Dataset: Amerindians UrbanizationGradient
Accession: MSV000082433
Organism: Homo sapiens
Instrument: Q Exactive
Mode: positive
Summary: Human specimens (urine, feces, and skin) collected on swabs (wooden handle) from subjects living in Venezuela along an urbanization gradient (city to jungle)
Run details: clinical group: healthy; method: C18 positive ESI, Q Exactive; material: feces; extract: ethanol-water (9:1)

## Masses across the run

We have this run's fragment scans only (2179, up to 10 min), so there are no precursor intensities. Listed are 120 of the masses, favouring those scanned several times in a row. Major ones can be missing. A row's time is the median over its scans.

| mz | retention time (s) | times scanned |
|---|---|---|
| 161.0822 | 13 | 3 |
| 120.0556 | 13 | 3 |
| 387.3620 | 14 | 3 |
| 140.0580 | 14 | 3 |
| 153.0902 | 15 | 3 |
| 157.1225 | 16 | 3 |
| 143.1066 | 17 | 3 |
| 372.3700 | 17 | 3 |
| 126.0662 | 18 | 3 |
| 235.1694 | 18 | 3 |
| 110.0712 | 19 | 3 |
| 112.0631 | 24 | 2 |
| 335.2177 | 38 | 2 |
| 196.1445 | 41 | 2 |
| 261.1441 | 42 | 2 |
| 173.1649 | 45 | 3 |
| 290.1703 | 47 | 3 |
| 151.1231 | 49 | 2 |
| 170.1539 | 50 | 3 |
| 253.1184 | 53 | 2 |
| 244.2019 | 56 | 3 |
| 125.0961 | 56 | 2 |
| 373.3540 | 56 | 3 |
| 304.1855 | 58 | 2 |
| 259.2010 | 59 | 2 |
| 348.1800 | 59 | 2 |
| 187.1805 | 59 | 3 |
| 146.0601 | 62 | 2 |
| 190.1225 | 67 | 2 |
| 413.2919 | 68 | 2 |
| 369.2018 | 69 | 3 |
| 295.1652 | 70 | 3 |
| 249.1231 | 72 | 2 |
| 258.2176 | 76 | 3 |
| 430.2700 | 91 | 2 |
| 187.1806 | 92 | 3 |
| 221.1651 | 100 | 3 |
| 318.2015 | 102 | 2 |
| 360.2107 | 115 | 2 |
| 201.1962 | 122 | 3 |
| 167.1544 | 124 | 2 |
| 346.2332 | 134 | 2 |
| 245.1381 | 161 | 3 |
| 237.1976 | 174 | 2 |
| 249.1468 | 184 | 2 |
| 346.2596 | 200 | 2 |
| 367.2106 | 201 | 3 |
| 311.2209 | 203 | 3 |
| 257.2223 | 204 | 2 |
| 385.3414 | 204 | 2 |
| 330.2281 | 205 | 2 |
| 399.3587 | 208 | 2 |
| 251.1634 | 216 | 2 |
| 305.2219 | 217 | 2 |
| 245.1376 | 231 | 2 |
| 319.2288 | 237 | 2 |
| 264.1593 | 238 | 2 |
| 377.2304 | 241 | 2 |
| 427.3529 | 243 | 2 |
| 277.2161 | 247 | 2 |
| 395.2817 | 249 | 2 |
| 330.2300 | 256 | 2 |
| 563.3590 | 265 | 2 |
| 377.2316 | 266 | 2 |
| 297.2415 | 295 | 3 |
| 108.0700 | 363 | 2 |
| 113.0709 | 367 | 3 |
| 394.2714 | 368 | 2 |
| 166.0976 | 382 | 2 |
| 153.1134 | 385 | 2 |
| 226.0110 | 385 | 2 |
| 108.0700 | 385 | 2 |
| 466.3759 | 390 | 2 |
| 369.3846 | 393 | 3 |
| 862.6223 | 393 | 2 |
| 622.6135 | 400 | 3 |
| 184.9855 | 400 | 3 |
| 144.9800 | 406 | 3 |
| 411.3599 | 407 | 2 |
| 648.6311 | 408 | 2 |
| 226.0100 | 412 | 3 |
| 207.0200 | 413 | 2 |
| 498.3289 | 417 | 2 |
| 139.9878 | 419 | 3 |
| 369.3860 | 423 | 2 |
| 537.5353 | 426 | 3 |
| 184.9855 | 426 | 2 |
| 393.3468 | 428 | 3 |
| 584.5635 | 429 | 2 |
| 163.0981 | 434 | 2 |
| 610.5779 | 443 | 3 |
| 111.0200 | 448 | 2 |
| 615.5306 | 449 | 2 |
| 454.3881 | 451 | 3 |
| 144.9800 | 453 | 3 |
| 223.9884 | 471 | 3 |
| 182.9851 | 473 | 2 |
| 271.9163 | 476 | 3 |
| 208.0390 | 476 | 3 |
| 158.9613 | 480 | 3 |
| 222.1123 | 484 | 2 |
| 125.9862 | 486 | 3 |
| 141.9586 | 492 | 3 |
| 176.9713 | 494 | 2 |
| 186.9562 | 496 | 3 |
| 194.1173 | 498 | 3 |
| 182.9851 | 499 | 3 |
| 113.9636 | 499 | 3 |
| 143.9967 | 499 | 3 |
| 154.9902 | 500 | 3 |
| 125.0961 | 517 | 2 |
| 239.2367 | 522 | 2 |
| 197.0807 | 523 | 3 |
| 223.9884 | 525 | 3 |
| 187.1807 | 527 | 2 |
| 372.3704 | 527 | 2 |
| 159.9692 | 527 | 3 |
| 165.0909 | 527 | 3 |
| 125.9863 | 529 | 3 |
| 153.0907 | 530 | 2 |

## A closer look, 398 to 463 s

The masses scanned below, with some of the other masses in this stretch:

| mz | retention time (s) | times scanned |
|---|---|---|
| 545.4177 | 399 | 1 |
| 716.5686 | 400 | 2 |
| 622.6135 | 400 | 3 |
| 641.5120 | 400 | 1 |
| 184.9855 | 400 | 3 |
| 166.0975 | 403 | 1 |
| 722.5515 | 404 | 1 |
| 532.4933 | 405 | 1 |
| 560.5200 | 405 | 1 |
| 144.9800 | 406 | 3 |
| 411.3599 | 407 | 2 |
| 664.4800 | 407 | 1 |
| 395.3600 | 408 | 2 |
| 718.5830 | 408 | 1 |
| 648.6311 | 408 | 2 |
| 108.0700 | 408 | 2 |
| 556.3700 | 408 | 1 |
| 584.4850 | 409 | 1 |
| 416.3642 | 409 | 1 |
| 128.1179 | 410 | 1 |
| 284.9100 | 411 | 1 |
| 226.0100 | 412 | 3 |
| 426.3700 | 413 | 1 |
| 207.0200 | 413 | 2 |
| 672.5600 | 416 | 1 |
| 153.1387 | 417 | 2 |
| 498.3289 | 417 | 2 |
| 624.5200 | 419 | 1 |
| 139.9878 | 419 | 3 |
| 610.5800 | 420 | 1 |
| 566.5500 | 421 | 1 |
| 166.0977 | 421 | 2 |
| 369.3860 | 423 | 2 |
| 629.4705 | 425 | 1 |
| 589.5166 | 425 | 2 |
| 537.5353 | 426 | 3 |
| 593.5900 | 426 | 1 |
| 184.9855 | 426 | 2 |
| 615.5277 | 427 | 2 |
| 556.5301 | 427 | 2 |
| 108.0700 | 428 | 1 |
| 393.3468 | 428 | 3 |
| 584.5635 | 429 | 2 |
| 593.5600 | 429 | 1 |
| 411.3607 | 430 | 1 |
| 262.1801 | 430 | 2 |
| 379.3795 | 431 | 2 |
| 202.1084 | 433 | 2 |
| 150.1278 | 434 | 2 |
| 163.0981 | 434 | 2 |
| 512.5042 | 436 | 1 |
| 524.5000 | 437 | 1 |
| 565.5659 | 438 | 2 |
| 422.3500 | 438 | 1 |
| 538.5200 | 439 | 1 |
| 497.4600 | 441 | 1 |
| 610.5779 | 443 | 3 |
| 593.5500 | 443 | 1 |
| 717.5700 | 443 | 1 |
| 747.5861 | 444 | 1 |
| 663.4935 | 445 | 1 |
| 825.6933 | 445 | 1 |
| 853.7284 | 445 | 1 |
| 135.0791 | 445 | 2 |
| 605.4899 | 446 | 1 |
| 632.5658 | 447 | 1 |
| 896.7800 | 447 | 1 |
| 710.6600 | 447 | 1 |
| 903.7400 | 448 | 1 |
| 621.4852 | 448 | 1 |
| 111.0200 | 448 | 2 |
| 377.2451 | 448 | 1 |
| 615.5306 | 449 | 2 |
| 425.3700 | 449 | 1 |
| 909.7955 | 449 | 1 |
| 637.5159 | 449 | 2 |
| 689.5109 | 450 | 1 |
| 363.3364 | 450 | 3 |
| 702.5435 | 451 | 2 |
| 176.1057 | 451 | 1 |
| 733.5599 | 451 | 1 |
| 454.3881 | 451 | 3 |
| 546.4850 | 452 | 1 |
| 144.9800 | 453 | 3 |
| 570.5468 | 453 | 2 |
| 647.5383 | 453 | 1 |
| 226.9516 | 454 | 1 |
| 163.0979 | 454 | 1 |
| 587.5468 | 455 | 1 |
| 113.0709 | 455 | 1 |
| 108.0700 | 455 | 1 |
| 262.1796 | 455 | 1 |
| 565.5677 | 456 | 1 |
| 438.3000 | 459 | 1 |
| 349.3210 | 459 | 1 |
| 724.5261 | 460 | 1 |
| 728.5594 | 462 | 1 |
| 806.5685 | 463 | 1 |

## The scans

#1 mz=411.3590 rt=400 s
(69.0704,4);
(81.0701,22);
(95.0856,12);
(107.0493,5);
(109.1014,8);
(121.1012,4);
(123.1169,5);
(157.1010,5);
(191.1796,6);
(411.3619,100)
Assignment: Likely formula C29H46O ([M+H]+, ion C29H47O+). Class: Steroids and steroid derivatives.
Assigned peaks: m/z 411.3619 precursor; m/z 191.1796 C14H23+; m/z 157.1010 C12H13+; m/z 123.1169 C9H15+; m/z 109.1014 C8H13+; m/z 107.0493 C7H7O+; m/z 95.0856 C7H11+; m/z 81.0701 C6H9+; m/z 69.0704 C5H9+
Structure candidates, most likely first: 32% Stigmasta-3,5-dien-7-one, CCC(CCC(C)C1CCC2C3C(=O)C=C4C=CCCC4(C)C3CCC12C)C(C)C as [M+H]+; 6% CCC(CCC(C)C1CCC2C3C(=O)C=C4CC(O)CCC4(C)C3CCC12C)C(C)C as [M+H-H2O]+; 4% Stigmasta-4,6-dien-3-one, CCC(CCC(C)C1CCC2C3C=CC4=CC(=O)CCC4(C)C3CCC12C)C(C)C as [M+H]+; 58% other

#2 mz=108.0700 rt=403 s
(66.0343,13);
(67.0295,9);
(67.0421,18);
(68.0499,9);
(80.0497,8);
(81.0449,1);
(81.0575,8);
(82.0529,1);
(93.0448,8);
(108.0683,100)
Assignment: Small ions: 93.0448 C5H5N2+, 81.0449 C4H5N2+, 80.0497 C5H6N+, 68.0499 C4H6N+, 67.0295 C3H3N2+, 66.0343 C4H4N+.

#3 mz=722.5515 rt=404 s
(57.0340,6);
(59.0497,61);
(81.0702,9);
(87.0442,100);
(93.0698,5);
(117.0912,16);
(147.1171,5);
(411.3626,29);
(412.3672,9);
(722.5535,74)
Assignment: Candidate ion formulas, none certain: C49H72NO3+ 0.24; C41H76N3O5S+ 0.24. Small ions: 147.1171 C11H15+, 87.0442 C4H7O2+, 81.0702 C6H9+, 59.0497 C3H7O+, 57.0340 C3H5O+.

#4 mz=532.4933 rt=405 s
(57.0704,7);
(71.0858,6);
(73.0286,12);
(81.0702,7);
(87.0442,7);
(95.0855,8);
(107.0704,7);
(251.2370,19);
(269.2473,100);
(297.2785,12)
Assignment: Best ion formula, uncertain: C31H66NO5+. Another ion of the same compound would help confirm this.
Assigned peaks: m/z 269.2473 C17H33O2+; m/z 251.2370 C17H31O+; m/z 107.0704 C4H11O3+; m/z 95.0855 C7H11+; m/z 87.0442 C4H7O2+; m/z 81.0702 C6H9+; m/z 73.0286 C3H5O2+; m/z 71.0858 C5H11+; m/z 57.0704 C4H9+

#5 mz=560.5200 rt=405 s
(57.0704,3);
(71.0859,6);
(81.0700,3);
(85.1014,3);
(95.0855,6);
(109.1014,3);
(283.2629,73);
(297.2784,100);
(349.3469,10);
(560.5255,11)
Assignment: Small ions: 95.0855 C7H11+, 71.0859 C5H11+.

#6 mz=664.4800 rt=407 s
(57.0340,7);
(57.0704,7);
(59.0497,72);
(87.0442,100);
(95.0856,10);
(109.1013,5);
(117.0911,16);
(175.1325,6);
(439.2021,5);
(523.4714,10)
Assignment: Candidate ion formulas, none certain: C38H66NO8+ 0.46; C35H70NO8S+ 0.08. Small ions: 109.1013 C8H13+, 95.0856 C7H11+, 87.0442 C4H7O2+, 59.0497 C3H7O+, 57.0704 C4H9+, 57.0340 C3H5O+.

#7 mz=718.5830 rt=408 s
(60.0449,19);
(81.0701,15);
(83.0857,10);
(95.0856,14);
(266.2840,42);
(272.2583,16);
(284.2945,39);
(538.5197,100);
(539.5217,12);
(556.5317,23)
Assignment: A weak lead: HexCer 34:0;O3, C40H79NO9, [M+H]+.
Assigned peaks: m/z 556.5317 C34H70NO4+; m/z 538.5197 C34H68NO3+; m/z 284.2945 C18H38NO+; m/z 272.2583 C16H34NO2+; m/z 266.2840 C18H36N+; m/z 95.0856 C7H11+; m/z 83.0857 C6H11+; m/z 81.0701 C6H9+; m/z 60.0449 C2H6NO+

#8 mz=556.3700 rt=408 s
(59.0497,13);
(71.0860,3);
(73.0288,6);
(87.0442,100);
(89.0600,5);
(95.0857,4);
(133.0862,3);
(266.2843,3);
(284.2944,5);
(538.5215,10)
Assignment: Candidate ion formulas, none certain: C26H54NO11+ 0.44. Small ions: 89.0600 C4H9O2+, 87.0442 C4H7O2+, 73.0288 C3H5O2+, 59.0497 C3H7O+.

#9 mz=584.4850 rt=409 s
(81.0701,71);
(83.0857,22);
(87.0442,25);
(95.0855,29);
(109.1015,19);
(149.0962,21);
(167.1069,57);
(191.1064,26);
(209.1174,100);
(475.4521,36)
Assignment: Candidate ion formulas, none certain: C34H66NO6+ 0.42. Small ions: 109.1015 C8H13+, 95.0855 C7H11+, 87.0442 C4H7O2+, 83.0857 C6H11+, 81.0701 C6H9+.

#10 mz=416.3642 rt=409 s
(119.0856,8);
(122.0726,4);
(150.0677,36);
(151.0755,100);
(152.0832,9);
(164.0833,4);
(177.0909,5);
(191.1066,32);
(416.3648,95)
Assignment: Candidate ion formulas, none certain: C24H51NO2P+ 0.12. Small ions: 119.0856 C9H11+.

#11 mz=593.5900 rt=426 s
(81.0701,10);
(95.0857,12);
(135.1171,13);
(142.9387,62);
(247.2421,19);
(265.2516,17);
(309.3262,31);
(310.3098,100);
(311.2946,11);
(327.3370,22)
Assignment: Small ions: 135.1171 C10H15+, 95.0857 C7H11+, 81.0701 C6H9+.

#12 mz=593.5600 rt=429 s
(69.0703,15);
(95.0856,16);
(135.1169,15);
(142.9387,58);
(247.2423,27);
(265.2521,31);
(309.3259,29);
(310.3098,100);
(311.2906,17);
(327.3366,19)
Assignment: Small ions: 135.1169 C10H15+, 95.0856 C7H11+, 69.0703 C5H9+.

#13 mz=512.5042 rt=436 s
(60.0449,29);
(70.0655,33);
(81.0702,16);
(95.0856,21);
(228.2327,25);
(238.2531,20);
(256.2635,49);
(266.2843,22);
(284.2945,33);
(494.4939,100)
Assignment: Likely formula C32H65NO3 ([M+H]+, ion C32H66NO3+).
Assigned peaks: m/z 494.4939 C32H64NO2+ loss of H2O; m/z 284.2945 C18H38NO+; m/z 266.2843 C18H36N+; m/z 256.2635 C16H34NO+; m/z 238.2531 C16H32N+; m/z 228.2327 C14H30NO+; m/z 95.0856 C7H11+; m/z 81.0702 C6H9+; m/z 70.0655 C4H8N+; m/z 60.0449 C2H6NO+

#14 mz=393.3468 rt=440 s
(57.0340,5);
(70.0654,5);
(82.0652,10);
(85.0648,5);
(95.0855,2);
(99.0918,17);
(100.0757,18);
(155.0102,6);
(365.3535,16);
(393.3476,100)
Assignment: Candidate ion formulas, none certain: C24H45N2O2+ 0.55. Under C24H45N2O2+: fragments: 365.3535 C23H45N2O+, 100.0757 C5H10NO+, 99.0918 C5H11N2+, 95.0855 C7H11+, 85.0648 C5H9O+, 82.0652 C5H8N+, 70.0654 C4H8N+, 57.0340 C3H5O+. Neutral losses: CO to 365.3535.

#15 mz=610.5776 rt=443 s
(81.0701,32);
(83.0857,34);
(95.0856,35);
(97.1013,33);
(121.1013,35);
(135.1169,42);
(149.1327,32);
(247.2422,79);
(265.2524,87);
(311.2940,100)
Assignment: [M+NH4]+ of C38H72O4; a weak lead is 2-[(Z)-octadec-9-enoyl]oxyethyl octadecanoate, CCCCCCCCC=CCCCCCCCC(=O)OCCOC(=O)CCCCCCCCCCCCCCCCC or something close to it. Class: Fatty Acyls.
Assigned peaks: m/z 311.2940 C20H39O2+; m/z 265.2524 C18H33O+; m/z 247.2422 C18H31+; m/z 149.1327 C11H17+; m/z 135.1169 C10H15+; m/z 97.1013 C7H13+; m/z 95.0856 C7H11+; m/z 83.0857 C6H11+; m/z 81.0701 C6H9+

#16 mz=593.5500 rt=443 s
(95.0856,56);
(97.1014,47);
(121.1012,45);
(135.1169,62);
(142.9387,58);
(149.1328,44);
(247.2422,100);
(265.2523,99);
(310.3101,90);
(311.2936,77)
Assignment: Appears at about the same time as scan 15, and the two masses fit one molecule, C38H72O4, as [M+NH4]+ there and [M+H]+ here. So this ion is probably C38H73O4+.
Assigned peaks: m/z 311.2936 C20H39O2+; m/z 265.2523 C18H33O+; m/z 247.2422 C18H31+; m/z 149.1328 C11H17+; m/z 135.1169 C10H15+; m/z 97.1014 C7H13+; m/z 95.0856 C7H11+

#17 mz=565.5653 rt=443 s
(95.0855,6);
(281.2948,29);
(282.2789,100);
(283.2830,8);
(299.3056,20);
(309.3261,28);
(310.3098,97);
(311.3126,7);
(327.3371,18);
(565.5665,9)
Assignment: [M+H]+ of C36H72N2O2; probably N-[2-(hexadecanoylamino)ethyl]octadecanamide, CCCCCCCCCCCCCCCCCC(=O)NCCNC(=O)CCCCCCCCCCCCCCC or a near isomer. Class: Fatty Acyls.
Assigned peaks: m/z 565.5665 precursor; m/z 327.3371 C20H43N2O+; m/z 310.3098 C20H40NO+; m/z 309.3261 C20H41N2+; m/z 299.3056 C18H39N2O+; m/z 282.2789 C18H36NO+; m/z 281.2948 C18H37N2+; m/z 95.0855 C7H11+

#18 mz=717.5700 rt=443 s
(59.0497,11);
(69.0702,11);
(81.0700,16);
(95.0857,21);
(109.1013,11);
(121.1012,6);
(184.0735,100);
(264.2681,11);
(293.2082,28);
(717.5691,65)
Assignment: Small ions: 109.1013 C8H13+, 95.0857 C7H11+, 81.0700 C6H9+, 69.0702 C5H9+, 59.0497 C3H7O+.

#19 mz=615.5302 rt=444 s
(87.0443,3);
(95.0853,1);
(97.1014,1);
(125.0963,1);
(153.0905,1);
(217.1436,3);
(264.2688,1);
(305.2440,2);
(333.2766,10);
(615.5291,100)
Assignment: Likely formula C38H72O4 ([M+Na]+, ion C38H72NaO4+).
Assigned peaks: m/z 615.5291 precursor; m/z 333.2766 C20H38NaO2+; m/z 305.2440 C18H34NaO2+; m/z 217.1436 C11H21O4+; m/z 153.0905 C9H13O2+; m/z 125.0963 C8H13O+; m/z 97.1014 C7H13+; m/z 95.0853 C7H11+; m/z 87.0443 C4H7O2+
Structure candidates for C38H72O4 [M+Na]+, most likely first: 7% 14-[(Z)-octadec-9-enoyl]oxyicosanoic acid, CCCCCCCCC=CCCCCCCCC(=O)OC(CCCCCC)CCCCCCCCCCCCC(=O)O; 6% 9-[(Z)-octadec-9-enoyl]oxyicosanoic acid, CCCCCCCCC=CCCCCCCCC(=O)OC(CCCCCCCCCCC)CCCCCCCC(=O)O; 5% 12-[(Z)-octadec-9-enoyl]oxyicosanoic acid, CCCCCCCCC=CCCCCCCCC(=O)OC(CCCCCCCC)CCCCCCCCCCC(=O)O; 5% 7-[(Z)-octadec-9-enoyl]oxyicosanoic acid, CCCCCCCCC=CCCCCCCCC(=O)OC(CCCCCCCCCCCCC)CCCCCC(=O)O; 4% 5-[(Z)-octadec-9-enoyl]oxyicosanoic acid, CCCCCCCCC=CCCCCCCCC(=O)OC(CCCCCCCCCCCCCCC)CCCC(=O)O; 73% other

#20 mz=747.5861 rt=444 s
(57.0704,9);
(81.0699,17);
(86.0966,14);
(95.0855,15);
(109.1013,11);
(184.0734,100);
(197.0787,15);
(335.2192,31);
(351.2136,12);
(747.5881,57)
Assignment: Small ions: 109.1013 C8H13+, 95.0855 C7H11+, 86.0966 C5H12N+, 81.0699 C6H9+, 57.0704 C4H9+.

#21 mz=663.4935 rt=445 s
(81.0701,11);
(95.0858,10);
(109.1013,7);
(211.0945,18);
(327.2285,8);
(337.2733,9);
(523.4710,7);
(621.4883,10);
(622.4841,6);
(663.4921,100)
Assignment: Small ions: 109.1013 C8H13+, 95.0858 C7H11+, 81.0701 C6H9+.

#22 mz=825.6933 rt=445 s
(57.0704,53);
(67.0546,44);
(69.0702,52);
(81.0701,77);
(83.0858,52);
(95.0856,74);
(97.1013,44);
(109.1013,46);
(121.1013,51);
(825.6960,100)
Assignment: Small ions: 109.1013 C8H13+, 97.1013 C7H13+, 95.0856 C7H11+, 83.0858 C6H11+, 81.0701 C6H9+, 69.0702 C5H9+, 67.0546 C5H7+, 57.0704 C4H9+.

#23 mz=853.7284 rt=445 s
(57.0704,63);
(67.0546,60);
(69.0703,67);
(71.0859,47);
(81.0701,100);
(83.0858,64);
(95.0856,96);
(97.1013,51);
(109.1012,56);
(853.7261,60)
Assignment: Small ions: 109.1012 C8H13+, 97.1013 C7H13+, 95.0856 C7H11+, 83.0858 C6H11+, 81.0701 C6H9+, 71.0859 C5H11+, 69.0703 C5H9+, 67.0546 C5H7+, 57.0704 C4H9+.

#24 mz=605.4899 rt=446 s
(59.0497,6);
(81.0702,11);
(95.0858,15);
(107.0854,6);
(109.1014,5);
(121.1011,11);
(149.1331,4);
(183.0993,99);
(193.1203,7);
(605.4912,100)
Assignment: Best ion formula, uncertain: C36H70KO4+. Another ion of the same compound would help confirm this.

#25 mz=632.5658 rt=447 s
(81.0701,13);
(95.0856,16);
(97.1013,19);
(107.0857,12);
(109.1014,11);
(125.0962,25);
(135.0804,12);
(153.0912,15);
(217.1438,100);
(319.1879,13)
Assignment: Small ions: 109.1014 C8H13+, 107.0857 C8H11+, 97.1013 C7H13+, 95.0856 C7H11+, 81.0701 C6H9+.

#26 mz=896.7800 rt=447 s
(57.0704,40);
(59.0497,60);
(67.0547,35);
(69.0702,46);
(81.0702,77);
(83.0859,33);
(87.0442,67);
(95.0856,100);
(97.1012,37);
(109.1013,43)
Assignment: Best ion formula, uncertain: C56H104NaO6+.

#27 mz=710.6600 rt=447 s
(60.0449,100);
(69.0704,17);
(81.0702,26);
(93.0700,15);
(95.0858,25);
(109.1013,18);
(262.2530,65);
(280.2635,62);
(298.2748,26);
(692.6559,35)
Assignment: Small ions: 109.1013 C8H13+, 95.0858 C7H11+, 93.0700 C7H9+, 81.0702 C6H9+, 69.0704 C5H9+, 60.0449 C2H6NO+.

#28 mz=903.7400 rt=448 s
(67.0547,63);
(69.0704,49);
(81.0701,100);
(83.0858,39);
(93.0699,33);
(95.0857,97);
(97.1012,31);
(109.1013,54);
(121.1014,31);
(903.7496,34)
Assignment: Likely formula C57H100O6 ([M+Na]+, ion C57H100NaO6+). Class: Glycerolipids.
Assigned peaks: m/z 903.7496 precursor; m/z 109.1013 C8H13+; m/z 97.1012 C7H13+; m/z 95.0857 C7H11+; m/z 93.0699 C7H9+; m/z 83.0858 C6H11+; m/z 81.0701 C6H9+; m/z 69.0704 C5H9+; m/z 67.0547 C5H7+

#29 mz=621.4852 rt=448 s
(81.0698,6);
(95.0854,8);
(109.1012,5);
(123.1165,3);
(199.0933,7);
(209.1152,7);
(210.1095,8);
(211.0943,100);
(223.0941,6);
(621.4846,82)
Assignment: Small ions: 109.1012 C8H13+, 95.0854 C7H11+, 81.0698 C6H9+.

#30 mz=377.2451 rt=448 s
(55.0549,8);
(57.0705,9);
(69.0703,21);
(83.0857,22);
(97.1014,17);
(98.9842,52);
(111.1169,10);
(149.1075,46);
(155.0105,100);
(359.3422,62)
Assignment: Small ions: 149.1075 C9H13N2+, 111.1169 C8H15+, 97.1014 C7H13+, 83.0857 C6H11+, 69.0703 C5H9+, 57.0705 C4H9+, 55.0549 C4H7+.

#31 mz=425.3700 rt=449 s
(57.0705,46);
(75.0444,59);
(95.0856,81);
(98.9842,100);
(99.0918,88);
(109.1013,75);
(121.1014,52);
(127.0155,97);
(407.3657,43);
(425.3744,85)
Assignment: Small ions: 109.1013 C8H13+, 99.0918 C5H11N2+, 95.0856 C7H11+, 75.0444 C3H7O2+, 57.0705 C4H9+.

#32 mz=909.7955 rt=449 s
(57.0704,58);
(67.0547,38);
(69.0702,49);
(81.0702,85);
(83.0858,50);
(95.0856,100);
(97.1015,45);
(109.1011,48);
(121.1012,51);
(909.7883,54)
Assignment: Small ions: 109.1011 C8H13+, 97.1015 C7H13+, 95.0856 C7H11+, 83.0858 C6H11+, 81.0702 C6H9+, 69.0702 C5H9+, 67.0547 C5H7+, 57.0704 C4H9+.

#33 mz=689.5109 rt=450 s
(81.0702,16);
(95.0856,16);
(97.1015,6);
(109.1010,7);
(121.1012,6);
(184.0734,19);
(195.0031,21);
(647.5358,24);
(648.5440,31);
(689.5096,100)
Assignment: Small ions: 109.1010 C8H13+, 97.1015 C7H13+, 95.0856 C7H11+, 81.0702 C6H9+.

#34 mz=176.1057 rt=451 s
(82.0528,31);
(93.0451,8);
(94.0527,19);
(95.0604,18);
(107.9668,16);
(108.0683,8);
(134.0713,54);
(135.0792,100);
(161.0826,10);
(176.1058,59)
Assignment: Small ions: 134.0713 C7H8N3+.

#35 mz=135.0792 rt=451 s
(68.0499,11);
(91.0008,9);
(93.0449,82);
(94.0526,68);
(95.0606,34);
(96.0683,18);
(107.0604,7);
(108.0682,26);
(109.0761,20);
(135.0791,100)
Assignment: Neutral losses: HCN to 108.0682. Small ions: 107.0604 C6H7N2+, 95.0606 C5H7N2+, 93.0449 C5H5N2+, 68.0499 C4H6N+.

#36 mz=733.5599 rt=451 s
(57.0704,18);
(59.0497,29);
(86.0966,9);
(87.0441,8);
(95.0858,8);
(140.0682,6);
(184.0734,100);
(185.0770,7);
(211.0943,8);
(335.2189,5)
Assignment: Small ions: 95.0858 C7H11+, 87.0441 C4H7O2+, 86.0966 C5H12N+, 59.0497 C3H7O+, 57.0704 C4H9+.

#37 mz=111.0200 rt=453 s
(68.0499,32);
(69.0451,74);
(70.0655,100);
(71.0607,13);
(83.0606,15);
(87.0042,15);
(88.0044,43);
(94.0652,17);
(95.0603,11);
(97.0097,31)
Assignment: No annotation.

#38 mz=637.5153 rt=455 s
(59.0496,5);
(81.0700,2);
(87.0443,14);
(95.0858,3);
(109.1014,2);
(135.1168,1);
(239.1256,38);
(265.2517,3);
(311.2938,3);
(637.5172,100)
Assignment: Elutes with scan 19, and the two masses fit one molecule, C38H72O4, as [M+Na]+ there and [M+2Na-H]+ here. Without that clue: Small ions: 109.1014 C8H13+, 95.0858 C7H11+, 87.0443 C4H7O2+, 81.0700 C6H9+, 59.0496 C3H7O+.

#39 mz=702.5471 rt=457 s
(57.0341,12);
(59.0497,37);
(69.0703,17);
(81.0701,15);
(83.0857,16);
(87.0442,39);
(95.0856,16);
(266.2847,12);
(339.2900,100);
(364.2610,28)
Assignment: Likely the lipid PE O-34:2 (C39H76NO7P, [M+H]+).
Assigned peaks: m/z 364.2610 C18H39NO4P+; m/z 339.2900 C21H39O3+; m/z 266.2847 C18H36N+; m/z 95.0856 C7H11+; m/z 87.0442 C4H7O2+; m/z 83.0857 C6H11+; m/z 81.0701 C6H9+; m/z 69.0703 C5H9+; m/z 59.0497 C3H7O+; m/z 57.0341 C3H5O+

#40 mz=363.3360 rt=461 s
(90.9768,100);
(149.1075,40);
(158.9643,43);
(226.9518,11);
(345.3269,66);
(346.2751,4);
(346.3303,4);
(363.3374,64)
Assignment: Neutral losses: H2O to 345.3269. Small ions: 149.1075 C9H13N2+.

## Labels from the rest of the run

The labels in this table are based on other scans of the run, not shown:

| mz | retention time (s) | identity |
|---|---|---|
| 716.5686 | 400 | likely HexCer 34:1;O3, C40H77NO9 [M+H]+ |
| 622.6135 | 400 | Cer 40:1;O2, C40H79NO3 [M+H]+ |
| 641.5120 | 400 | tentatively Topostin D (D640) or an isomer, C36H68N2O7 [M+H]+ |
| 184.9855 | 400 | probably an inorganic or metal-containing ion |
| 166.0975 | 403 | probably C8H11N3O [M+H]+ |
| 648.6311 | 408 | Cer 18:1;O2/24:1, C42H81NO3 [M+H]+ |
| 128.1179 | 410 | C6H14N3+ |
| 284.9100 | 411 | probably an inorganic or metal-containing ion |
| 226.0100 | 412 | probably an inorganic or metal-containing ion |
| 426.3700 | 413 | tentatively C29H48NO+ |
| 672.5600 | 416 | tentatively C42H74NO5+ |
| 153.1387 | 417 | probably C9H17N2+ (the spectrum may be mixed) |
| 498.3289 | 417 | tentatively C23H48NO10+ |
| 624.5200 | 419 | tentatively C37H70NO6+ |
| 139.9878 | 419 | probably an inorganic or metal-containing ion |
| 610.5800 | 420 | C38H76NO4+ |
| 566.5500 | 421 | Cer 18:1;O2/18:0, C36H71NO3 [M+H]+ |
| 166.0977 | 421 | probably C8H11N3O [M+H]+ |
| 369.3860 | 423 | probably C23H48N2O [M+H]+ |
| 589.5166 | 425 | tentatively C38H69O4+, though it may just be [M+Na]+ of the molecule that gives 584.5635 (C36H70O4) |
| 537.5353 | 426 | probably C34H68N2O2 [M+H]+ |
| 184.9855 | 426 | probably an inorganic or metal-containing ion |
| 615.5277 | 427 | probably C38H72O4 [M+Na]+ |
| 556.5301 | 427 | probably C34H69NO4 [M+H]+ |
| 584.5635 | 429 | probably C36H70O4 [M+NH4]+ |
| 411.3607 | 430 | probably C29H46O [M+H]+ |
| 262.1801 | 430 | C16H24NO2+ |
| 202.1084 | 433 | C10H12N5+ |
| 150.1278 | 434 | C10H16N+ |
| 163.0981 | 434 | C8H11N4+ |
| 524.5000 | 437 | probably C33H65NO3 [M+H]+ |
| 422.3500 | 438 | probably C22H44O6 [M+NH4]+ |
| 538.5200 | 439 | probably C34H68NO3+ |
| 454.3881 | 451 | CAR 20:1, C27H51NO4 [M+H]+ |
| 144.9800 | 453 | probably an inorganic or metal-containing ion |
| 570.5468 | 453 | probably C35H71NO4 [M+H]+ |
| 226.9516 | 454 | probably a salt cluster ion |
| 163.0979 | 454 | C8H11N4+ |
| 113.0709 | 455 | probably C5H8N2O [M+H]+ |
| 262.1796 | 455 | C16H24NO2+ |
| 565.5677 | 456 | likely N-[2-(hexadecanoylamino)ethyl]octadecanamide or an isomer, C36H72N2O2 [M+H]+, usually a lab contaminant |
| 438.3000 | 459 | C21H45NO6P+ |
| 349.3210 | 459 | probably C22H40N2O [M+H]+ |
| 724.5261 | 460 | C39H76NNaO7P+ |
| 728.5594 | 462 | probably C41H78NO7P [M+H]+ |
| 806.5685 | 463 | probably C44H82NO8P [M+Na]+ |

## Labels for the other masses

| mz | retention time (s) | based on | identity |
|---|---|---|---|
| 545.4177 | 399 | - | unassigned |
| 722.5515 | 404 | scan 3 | unassigned |
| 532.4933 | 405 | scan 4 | tentatively C31H66NO5+ |
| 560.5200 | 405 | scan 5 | unassigned |
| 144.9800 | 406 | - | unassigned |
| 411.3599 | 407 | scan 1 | probably C29H46O [M+H]+ |
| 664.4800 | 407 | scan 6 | unassigned |
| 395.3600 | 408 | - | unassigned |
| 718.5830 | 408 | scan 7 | tentatively HexCer 34:0;O3, C40H79NO9 [M+H]+ |
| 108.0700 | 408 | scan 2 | unassigned |
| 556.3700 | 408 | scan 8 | unassigned |
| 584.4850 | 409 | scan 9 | unassigned |
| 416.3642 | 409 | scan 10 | unassigned |
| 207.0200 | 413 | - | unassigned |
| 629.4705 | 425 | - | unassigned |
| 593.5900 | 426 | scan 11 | unassigned |
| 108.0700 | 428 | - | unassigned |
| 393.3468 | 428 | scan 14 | unassigned |
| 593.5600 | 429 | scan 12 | unassigned |
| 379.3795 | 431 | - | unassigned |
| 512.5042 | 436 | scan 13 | probably C32H65NO3 [M+H]+ |
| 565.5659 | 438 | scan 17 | likely N-[2-(hexadecanoylamino)ethyl]octadecanamide or an isomer, C36H72N2O2 [M+H]+, usually a lab contaminant |
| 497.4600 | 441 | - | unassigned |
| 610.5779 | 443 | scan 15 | tentatively 2-[(Z)-octadec-9-enoyl]oxyethyl octadecanoate or an isomer, C38H72O4 [M+NH4]+, usually a lab contaminant |
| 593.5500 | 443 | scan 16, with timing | probably [M+H]+ of the molecule that gives 610.5779 (C38H72O4), usually a lab contaminant |
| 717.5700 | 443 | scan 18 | unassigned |
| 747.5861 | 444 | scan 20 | unassigned |
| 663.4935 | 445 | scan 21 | unassigned |
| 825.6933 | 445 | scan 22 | unassigned |
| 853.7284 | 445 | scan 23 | unassigned |
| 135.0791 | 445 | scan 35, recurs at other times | unassigned (perhaps background, or a peak's tail) |
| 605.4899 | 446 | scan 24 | tentatively C36H70KO4+ |
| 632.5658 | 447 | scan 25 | unassigned |
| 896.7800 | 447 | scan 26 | perhaps an isotope peak of C56H104NaO6+ |
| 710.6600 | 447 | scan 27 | unassigned |
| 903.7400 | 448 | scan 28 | probably C57H100O6 [M+Na]+ |
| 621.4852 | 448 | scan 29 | unassigned |
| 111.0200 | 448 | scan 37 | unassigned |
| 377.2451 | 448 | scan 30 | unassigned |
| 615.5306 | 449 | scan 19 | probably C38H72O4 [M+Na]+ |
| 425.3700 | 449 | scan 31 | unassigned |
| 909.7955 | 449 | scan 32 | unassigned |
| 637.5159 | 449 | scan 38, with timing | probably [M+2Na-H]+ of the molecule that gives 615.5306 (C38H72O4) |
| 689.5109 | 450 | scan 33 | unassigned |
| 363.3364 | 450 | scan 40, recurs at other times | unassigned (perhaps background, or a peak's tail) |
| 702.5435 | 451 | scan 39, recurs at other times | likely PE O-34:2, C39H76NO7P [M+H]+ (perhaps background, or a peak's tail) |
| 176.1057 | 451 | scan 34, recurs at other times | unassigned (perhaps background, or a peak's tail) |
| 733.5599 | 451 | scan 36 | unassigned |
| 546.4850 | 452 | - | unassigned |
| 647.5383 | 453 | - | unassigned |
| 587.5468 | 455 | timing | probably [M+Na]+ of the molecule that gives 565.5677 (likely N-[2-(hexadecanoylamino)ethyl]octadecanamide or an isomer), usually a lab contaminant |
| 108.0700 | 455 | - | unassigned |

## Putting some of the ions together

- At 443 s, 2 masses probably come from one molecule, tentatively 2-[(Z)-octadec-9-enoyl]oxyethyl octadecanoate or an isomer (C38H72O4), usually a lab contaminant: 610.5779 [M+NH4]+ and 593.5500 [M+H]+.
- At 449 s, 2 masses probably come from one molecule, C38H72O4: 615.5306 [M+Na]+ and 637.5159 [M+2Na-H]+.
- At 456 s, 2 masses probably come from one molecule, likely N-[2-(hexadecanoylamino)ethyl]octadecanamide or an isomer (C36H72N2O2), usually a lab contaminant: 565.5677 [M+H]+ and 587.5468 [M+Na]+.